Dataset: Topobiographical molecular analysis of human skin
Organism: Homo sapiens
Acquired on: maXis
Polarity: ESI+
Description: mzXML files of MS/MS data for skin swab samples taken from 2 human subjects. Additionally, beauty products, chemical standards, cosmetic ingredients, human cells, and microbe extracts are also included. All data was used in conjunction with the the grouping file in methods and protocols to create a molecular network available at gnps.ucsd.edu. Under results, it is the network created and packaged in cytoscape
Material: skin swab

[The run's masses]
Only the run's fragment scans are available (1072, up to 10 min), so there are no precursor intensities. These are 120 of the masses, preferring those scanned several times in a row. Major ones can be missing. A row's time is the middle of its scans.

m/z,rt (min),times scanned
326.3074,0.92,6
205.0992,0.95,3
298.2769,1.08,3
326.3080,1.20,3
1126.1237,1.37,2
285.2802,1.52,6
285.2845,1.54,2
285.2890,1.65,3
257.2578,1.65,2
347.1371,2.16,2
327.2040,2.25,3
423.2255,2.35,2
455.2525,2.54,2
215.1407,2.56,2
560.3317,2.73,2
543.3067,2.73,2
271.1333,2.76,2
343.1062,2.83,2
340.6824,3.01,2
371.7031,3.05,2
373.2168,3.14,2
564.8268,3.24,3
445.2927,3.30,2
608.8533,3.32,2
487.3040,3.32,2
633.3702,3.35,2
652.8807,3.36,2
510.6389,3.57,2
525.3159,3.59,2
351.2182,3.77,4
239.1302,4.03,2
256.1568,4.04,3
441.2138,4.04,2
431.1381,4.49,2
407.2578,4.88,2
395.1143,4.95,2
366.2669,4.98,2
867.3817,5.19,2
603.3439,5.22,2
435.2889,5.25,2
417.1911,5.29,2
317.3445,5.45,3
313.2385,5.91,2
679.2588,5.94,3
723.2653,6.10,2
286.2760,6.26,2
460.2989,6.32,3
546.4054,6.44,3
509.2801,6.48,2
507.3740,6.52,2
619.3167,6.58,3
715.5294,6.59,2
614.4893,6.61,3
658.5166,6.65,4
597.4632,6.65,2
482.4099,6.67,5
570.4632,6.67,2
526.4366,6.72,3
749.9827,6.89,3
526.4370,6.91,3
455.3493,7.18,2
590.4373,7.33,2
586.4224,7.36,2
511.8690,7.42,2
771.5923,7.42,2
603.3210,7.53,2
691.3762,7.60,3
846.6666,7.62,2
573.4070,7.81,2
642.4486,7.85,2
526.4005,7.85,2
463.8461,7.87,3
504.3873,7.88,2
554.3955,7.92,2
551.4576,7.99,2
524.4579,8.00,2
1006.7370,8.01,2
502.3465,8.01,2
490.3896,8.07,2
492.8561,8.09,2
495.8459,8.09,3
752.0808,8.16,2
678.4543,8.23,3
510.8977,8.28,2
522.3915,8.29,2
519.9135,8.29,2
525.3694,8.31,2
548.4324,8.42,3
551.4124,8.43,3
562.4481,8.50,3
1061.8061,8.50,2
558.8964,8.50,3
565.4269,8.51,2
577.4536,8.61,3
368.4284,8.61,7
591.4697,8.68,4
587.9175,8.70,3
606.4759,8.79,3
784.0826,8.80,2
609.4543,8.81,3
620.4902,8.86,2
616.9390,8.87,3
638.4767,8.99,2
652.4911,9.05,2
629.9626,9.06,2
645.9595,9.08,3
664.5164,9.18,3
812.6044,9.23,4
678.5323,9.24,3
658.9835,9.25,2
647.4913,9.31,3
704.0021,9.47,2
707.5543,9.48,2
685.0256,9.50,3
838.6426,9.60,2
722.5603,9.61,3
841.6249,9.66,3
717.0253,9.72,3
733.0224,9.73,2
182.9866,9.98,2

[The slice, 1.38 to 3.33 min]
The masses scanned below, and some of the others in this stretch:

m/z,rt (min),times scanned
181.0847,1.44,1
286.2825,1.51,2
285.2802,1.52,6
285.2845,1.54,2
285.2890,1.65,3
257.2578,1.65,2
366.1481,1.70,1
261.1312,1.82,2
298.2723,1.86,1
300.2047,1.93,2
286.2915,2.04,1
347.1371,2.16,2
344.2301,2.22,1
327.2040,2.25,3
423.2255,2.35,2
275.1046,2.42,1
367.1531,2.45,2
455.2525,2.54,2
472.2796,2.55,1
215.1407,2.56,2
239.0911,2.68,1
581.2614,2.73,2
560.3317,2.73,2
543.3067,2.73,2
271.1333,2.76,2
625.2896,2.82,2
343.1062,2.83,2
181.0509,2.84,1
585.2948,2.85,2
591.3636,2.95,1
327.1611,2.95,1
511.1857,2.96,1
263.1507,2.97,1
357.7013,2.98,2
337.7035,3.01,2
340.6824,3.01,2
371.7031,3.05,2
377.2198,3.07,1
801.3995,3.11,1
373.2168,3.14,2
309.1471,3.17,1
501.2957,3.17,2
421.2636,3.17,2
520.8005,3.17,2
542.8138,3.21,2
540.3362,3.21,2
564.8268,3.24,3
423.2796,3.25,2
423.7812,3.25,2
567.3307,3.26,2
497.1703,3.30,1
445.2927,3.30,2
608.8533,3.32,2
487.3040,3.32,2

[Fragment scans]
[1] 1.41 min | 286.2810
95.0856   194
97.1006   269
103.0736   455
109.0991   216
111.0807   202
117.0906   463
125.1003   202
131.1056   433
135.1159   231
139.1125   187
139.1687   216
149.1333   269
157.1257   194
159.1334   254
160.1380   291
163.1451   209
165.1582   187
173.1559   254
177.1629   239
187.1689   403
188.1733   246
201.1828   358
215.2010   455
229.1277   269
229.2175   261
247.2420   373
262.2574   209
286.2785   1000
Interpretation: Tentative composition C18H37O2+. The selected precursor is its M+1 isotope peak.

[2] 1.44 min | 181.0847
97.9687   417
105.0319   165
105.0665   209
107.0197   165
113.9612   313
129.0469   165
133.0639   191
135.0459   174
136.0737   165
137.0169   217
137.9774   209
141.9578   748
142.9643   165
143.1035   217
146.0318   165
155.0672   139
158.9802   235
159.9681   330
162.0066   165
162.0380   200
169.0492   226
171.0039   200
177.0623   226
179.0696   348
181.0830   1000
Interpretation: Tentative composition C8H14NaO3+. This ion alone may not settle the call. Some main peaks are unassigned, so the spectrum may be mixed.

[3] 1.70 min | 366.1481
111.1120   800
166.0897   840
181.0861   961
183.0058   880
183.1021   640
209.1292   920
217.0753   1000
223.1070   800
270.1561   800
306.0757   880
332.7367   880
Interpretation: Tentative composition C16H25NNaO7+. This ion alone may not settle the call.

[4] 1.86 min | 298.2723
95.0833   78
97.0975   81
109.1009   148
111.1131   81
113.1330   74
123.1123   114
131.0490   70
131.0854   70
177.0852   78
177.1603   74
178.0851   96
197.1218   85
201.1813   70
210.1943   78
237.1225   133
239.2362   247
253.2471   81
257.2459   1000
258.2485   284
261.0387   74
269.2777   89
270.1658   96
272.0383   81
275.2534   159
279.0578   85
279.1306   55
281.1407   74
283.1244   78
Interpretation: Tentative composition C18H36NO2+.
Assigned peaks:
- 95.0833 C7H11+
- 109.1009 C8H13+ (C10H23NO2 lost)
- 113.1330 C8H17+ (C10H19NO2 lost)
- 131.0854 C10H11+
- 239.2362 C16H31O+ (C2H5NO lost)
- 257.2459 C16H33O2+ (C2H3N lost)

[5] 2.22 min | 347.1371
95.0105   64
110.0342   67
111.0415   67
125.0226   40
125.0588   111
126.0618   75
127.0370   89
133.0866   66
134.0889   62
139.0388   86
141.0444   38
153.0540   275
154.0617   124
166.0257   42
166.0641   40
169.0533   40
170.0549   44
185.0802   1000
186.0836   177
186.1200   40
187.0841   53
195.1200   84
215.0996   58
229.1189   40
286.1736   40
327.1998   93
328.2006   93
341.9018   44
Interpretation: Tentative composition C15H23O9+.
Assigned peaks:
- 95.0105 C5H3O2+
- 111.0415 C6H7O2+
- 125.0226 C6H5O3+
- 125.0588 C7H9O2+
- 127.0370 C6H7O3+
- 133.0866 C6H13O3+
- 139.0388 C7H7O3+
- 153.0540 C8H9O3+ (C7H14O6 lost)
- 185.0802 C9H13O4+ (C6H10O5 lost)
- 195.1200 C8H19O5+ (C7H4O4 lost)

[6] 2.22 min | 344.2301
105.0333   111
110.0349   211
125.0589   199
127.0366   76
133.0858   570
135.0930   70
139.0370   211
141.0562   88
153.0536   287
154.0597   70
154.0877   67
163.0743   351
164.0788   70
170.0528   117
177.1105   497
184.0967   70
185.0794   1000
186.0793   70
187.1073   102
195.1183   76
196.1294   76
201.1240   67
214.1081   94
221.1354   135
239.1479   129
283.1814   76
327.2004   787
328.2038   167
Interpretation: [M+NH4]+ of C14H30O8, probably heptaethylene glycol, OCCOCCOCCOCCOCCOCCOCCO.
Ranked candidates for C14H30O8 [M+NH4]+:
- heptaethylene glycol, OCCOCCOCCOCCOCCOCCOCCO: 82%
- not listed: 18%
Assigned peaks:
- 105.0333 C7H5O+
- 125.0589 C7H9O2+
- 127.0366 C6H7O3+
- 133.0858 C6H13O3+
- 139.0370 C7H7O3+
- 153.0536 C8H9O3+
- 163.0743 C10H11O2+
- 177.1105 C8H17O4+
- 184.0967 C9H14NO3+
- 185.0794 C9H13O4+
- 239.1479 C10H23O6+ (C4H11NO2 lost)
- 327.2004 C14H31O8+ (NH3 lost)

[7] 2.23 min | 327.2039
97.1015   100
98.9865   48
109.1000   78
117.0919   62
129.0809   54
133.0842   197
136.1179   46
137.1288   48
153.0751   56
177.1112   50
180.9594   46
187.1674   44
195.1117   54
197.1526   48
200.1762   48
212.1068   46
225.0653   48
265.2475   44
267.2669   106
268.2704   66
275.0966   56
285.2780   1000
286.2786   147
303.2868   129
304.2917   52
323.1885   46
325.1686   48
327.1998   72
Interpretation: Elutes with scan 6, and together they fit one molecule, C14H30O8, as [M+NH4]+ there and [M+H]+ here. The ion is then C14H31O8+.

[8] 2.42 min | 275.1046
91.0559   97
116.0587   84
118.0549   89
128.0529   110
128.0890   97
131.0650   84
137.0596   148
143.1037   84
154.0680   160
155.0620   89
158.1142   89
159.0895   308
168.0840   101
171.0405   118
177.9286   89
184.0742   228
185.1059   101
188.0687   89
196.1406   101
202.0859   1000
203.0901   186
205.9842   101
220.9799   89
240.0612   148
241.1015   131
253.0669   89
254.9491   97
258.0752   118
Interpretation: Likely formula C14H14N2O4 ([M+H]+, ion C14H15N2O4+). This scan alone may not settle the call.
Ranked candidates for C14H14N2O4 [M+H]+:
- CC1(C(=O)O)NC(C(=O)O)Cc2c1[nH]c1ccccc21: 12%
- O=C(O)CC1NC(C(=O)O)Cc2c1[nH]c1ccccc21 (in silico): 9%
- not listed: 79%
Assigned peaks:
- 137.0596 C8H9O2+ (C6H6N2O2 lost)
- 159.0895 C10H11N2+ (C4H4O4 lost)
- 171.0405 C6H7N2O4+ (C8H8 lost)
- 185.1059 C12H13N2+ (C2H2O4 lost)
- 188.0687 C11H10NO2+ (C3H5NO2 lost)
- 202.0859 C12H12NO2+ (C2H3NO2 lost)
- 258.0752 C14H12NO4+ (NH3 lost)

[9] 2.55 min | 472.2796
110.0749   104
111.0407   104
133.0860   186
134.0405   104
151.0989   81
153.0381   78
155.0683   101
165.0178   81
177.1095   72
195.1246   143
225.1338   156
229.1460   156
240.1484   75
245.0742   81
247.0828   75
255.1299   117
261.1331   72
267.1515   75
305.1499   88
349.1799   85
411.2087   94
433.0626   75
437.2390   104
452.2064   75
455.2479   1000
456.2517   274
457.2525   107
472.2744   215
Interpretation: Tentative composition C20H42NO11+. This scan alone may not settle the call.
Assigned peaks:
- 133.0860 C6H13O3+
- 153.0381 C4H9O6+
- 155.0683 C8H11O3+
- 165.0178 C8H5O4+
- 177.1095 C8H17O4+
- 225.1338 C9H21O6+
- 437.2390 C20H37O10+ (H2O + NH3 lost)
- 455.2479 C20H39O11+ (NH3 lost)
- 472.2744 C20H42NO11+ (precursor)

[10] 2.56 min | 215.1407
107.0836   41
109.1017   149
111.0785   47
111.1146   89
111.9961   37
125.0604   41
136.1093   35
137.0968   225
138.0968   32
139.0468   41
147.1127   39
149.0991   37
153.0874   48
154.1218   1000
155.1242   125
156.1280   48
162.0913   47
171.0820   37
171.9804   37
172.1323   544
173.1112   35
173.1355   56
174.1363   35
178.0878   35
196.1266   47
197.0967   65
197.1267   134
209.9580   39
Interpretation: Likely formula C10H18N2O3 ([M+H]+, ion C10H19N2O3+).
Ranked candidates for C10H18N2O3 [M+H]+:
- Dethiobiotin, CC1NC(=O)NC1CCCCCC(=O)O: 38%
- 2-[1-[(carbamoylamino)methyl]cyclohexyl]acetic acid, NC(=O)NCC1(CC(=O)O)CCCCC1: 16%
- not listed: 46%
Assigned peaks:
- 107.0836 C8H11+ (C2H8N2O3 lost)
- 109.1017 C8H13+ (C2H6N2O3 lost)
- 111.0785 C7H11O+ (C3H8N2O2 lost)
- 111.1146 C8H15+ (C2H4N2O3 lost)
- 125.0604 C7H9O2+ (C3H10N2O lost)
- 137.0968 C9H13O+ (CH6N2O2 lost)
- 154.1218 C9H16NO+ (CH3NO2 lost)
- 162.0913 C10H12NO+ (2 H2O + NH3 lost)
- 172.1323 C9H18NO2+ (HNCO lost)
- 197.1267 C10H17N2O2+ (H2O lost)

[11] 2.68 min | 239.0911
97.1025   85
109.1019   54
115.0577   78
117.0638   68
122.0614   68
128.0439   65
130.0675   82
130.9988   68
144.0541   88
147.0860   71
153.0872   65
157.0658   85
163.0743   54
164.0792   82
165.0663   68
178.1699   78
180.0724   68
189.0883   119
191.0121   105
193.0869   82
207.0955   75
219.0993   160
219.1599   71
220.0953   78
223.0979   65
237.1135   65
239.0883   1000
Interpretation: Tentative composition C10H16NaO5+. This ion alone may not settle the call.

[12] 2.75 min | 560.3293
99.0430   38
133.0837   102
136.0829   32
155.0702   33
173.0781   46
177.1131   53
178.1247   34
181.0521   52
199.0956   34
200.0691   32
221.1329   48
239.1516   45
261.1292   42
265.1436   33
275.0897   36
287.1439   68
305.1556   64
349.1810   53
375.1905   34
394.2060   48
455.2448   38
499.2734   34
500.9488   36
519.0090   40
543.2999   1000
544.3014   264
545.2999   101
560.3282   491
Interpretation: Tentative composition C24H50NO13+.
Ranked candidates for C24H46O13 [M+NH4]+:
- OCCOCCOCCOCCOCCOC1COC2C(OCCOCCOCCOCCO)COC12 (in silico): 9%
- OCCOCCOCCOCCOCCOC=COC=COCCOCCOCCOCCOCCO (in silico): 4%
- O=C(O)CCCCC(=O)OCCOCCOCCOCCOCCOCCOCCOCCOCCO: 3%
- not listed: 84%
Assigned peaks:
- 133.0837 C6H13O3+
- 173.0781 C8H13O4+
- 221.1329 C17H17+
- 261.1292 C12H21O6+
- 305.1556 C14H25O7+
- 543.2999 C24H47O13+ (NH3 lost)

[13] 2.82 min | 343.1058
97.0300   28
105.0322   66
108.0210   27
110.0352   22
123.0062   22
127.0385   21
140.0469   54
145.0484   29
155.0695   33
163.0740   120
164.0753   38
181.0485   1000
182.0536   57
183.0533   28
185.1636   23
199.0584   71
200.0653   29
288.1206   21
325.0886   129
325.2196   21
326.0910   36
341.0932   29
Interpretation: Ion formula C15H19O9+; adduct and structure open.
Assigned peaks:
- 105.0322 C7H5O+
- 163.0740 C10H11O2+ (C5H8O7 lost)
- 181.0485 C9H9O4+ (C6H10O5 lost)
- 199.0584 C9H11O5+ (C6H8O4 lost)
- 325.0886 C15H17O8+ (H2O lost)

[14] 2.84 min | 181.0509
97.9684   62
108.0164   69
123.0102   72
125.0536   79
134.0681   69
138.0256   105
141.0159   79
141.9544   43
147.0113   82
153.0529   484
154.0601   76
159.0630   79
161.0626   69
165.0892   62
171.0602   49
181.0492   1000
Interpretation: Tentative composition C9H9O4+. This scan alone may not settle the call.

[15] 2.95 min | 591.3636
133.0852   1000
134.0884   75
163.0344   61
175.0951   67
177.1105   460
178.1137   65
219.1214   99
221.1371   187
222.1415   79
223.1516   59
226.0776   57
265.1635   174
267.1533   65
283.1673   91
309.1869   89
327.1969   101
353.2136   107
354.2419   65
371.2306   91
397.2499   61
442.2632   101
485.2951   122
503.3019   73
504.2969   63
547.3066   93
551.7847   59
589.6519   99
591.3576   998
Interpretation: Tentatively HO-PEG13-OH, OCCOCCOCCOCCOCCOCCOCCOCCOCCOCCOCCOCCOCCO (C26H54O14, [M+H]+).
Ranked candidates for C26H54O14 [M+H]+:
- HO-PEG13-OH, OCCOCCOCCOCCOCCOCCOCCOCCOCCOCCOCCOCCOCCO: 56%
- not listed: 44%
Assigned peaks:
- 133.0852 C6H13O3+
- 175.0951 C8H15O4+
- 177.1105 C8H17O4+
- 219.1214 C10H19O5+
- 221.1371 C10H21O5+
- 223.1516 C10H23O5+
- 265.1635 C12H25O6+
- 283.1673 C19H23O2+
- 327.1969 C14H31O8+
- 353.2136 C16H33O8+
- 485.2951 C22H45O11+ (C4H10O3 lost)
- 503.3019 C22H47O12+ (C4H8O2 lost)
- 591.3576 C26H55O14+ (precursor)

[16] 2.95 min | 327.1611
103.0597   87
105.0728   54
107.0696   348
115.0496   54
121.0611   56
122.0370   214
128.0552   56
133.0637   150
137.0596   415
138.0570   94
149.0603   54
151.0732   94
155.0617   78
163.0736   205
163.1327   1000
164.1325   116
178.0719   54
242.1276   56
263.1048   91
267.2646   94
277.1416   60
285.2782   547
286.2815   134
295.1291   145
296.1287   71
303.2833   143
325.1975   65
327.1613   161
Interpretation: Tentative composition C20H23O4+. This scan alone may not settle the call.

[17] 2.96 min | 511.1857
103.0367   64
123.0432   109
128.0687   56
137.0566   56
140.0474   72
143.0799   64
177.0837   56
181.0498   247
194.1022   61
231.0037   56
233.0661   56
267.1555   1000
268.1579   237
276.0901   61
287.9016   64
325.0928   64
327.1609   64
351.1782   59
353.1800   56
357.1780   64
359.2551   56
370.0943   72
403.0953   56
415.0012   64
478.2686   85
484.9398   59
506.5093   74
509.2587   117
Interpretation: Tentative composition C24H31O12+. This scan alone may not settle the call.
Assigned peaks:
- 103.0367 C4H7O3+
- 123.0432 C7H7O2+
- 181.0498 C9H9O4+
- 233.0661 C9H13O7+
- 267.1555 C15H23O4+
- 325.0928 C15H17O8+ (C9H14O4 lost)
- 351.1782 C19H27O6+ (C5H4O6 lost)

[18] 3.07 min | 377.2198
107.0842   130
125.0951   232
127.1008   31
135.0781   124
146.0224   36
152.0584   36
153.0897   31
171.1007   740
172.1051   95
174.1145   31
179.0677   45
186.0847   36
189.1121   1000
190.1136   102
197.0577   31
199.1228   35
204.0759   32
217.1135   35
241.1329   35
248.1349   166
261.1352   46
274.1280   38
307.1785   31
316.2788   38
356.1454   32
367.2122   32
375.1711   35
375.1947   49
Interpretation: Tentative composition C18H33O8+. This scan alone may not settle the call.
Assigned peaks:
- 107.0842 C8H11+
- 125.0951 C8H13O+
- 135.0781 C9H11O+
- 171.1007 C9H15O3+
- 179.0677 C10H11O3+
- 189.1121 C9H17O4+ (C9H16O4 lost)

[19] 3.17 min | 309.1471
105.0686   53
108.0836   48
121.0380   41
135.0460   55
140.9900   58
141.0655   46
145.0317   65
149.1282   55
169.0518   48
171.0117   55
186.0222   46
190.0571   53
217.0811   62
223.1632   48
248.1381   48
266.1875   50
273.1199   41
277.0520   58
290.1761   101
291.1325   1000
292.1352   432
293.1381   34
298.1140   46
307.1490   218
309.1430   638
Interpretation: Likely formula C15H20N2O5 ([M+H]+, ion C15H21N2O5+).
Assigned peaks:
- 105.0686 C8H9+
- 121.0380 C6H5N2O+ (C9H16O4 lost)
- 141.0655 C6H9N2O2+ (C9H12O3 lost)
- 217.0811 C8H13N2O5+ (C7H8 lost)
- 273.1199 C15H17N2O3+ (2 H2O lost)
- 291.1325 C15H19N2O4+ (H2O lost)
- 309.1430 C15H21N2O5+ (precursor)

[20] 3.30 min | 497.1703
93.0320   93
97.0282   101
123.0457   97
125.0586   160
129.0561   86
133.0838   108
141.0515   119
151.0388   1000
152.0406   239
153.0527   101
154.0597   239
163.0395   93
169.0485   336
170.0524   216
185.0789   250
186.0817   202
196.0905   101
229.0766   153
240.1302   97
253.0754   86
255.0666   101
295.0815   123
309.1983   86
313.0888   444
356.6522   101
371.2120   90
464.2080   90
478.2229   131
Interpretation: Tentative composition C23H29O12+.
Assigned peaks:
- 93.0320 C6H5O+
- 97.0282 C5H5O2+
- 125.0586 C7H9O2+
- 133.0838 C6H13O3+
- 151.0388 C8H7O3+
- 153.0527 C8H9O3+
- 163.0395 C9H7O3+
- 169.0485 C8H9O4+
- 185.0789 C9H13O4+
- 295.0815 C14H15O7+
- 313.0888 C14H17O8+ (C9H12O4 lost)

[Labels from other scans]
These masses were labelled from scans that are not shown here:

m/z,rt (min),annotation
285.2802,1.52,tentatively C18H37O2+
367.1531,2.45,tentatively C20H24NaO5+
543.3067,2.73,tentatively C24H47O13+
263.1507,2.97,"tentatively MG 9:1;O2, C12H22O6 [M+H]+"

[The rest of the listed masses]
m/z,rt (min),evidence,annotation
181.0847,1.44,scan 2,tentatively C8H14NaO3+ (the spectrum may be mixed)
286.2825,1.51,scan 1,perhaps an isotope peak of C18H37O2+
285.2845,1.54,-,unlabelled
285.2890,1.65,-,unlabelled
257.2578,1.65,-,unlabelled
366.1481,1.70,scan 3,tentatively C16H25NNaO7+
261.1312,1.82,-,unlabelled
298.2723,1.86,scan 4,tentatively C18H36NO2+
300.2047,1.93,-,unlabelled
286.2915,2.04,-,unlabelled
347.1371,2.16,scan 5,tentatively C15H23O9+
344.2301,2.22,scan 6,"likely heptaethylene glycol, C14H30O8 [M+NH4]+, usually a lab contaminant"
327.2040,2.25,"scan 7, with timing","probably [M+H]+ of the molecule that gives 344.2301 (likely heptaethylene glycol), usually a lab contaminant"
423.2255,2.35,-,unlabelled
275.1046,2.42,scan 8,probably C14H14N2O4 [M+H]+
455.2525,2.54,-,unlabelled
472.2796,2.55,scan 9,tentatively C20H42NO11+
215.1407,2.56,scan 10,probably C10H18N2O3 [M+H]+
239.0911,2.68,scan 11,tentatively C10H16NaO5+
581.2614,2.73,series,"likely an ethoxylated polymer, one of a series with steps of C2H4O"
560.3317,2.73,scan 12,tentatively C24H50NO13+
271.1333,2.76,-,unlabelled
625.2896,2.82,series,"likely an ethoxylated polymer, one of a series with steps of C2H4O"
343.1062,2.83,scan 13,C15H19O9+
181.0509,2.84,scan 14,tentatively C9H9O4+
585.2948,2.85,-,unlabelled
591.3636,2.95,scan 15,"tentatively HO-PEG13-OH, C26H54O14 [M+H]+, usually a lab contaminant"
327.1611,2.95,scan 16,tentatively C20H23O4+
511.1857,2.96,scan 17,tentatively C24H31O12+
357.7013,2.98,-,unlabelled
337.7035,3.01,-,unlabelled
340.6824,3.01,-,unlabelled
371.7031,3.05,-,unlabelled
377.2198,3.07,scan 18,tentatively C18H33O8+
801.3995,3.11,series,"likely an ethoxylated polymer, one of a series with steps of C2H4O"
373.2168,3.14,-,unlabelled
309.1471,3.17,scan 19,probably C15H20N2O5 [M+H]+
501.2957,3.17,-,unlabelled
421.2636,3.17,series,"likely an ethoxylated polymer, one of a series with steps of C2H4O"
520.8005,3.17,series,"likely an ethoxylated polymer, one of a series with steps of C2H4O"
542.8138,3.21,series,"likely an ethoxylated polymer, one of a series with steps of C2H4O"
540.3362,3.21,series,"likely an ethoxylated polymer, one of a series with steps of C2H4O"
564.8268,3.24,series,"likely an ethoxylated polymer, one of a series with steps of C2H4O"
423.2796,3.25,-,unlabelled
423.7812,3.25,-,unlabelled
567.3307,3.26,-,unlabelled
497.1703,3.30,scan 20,tentatively C23H29O12+
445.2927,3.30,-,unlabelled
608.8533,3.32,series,"likely an ethoxylated polymer, one of a series with steps of C2H4O"
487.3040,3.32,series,"likely an ethoxylated polymer, one of a series with steps of C2H4O"

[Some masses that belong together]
- At 2.22 min, 2 masses probably come from one molecule, likely heptaethylene glycol (C14H30O8), usually a lab contaminant: 344.2301 [M+NH4]+ and 327.2040 [M+H]+.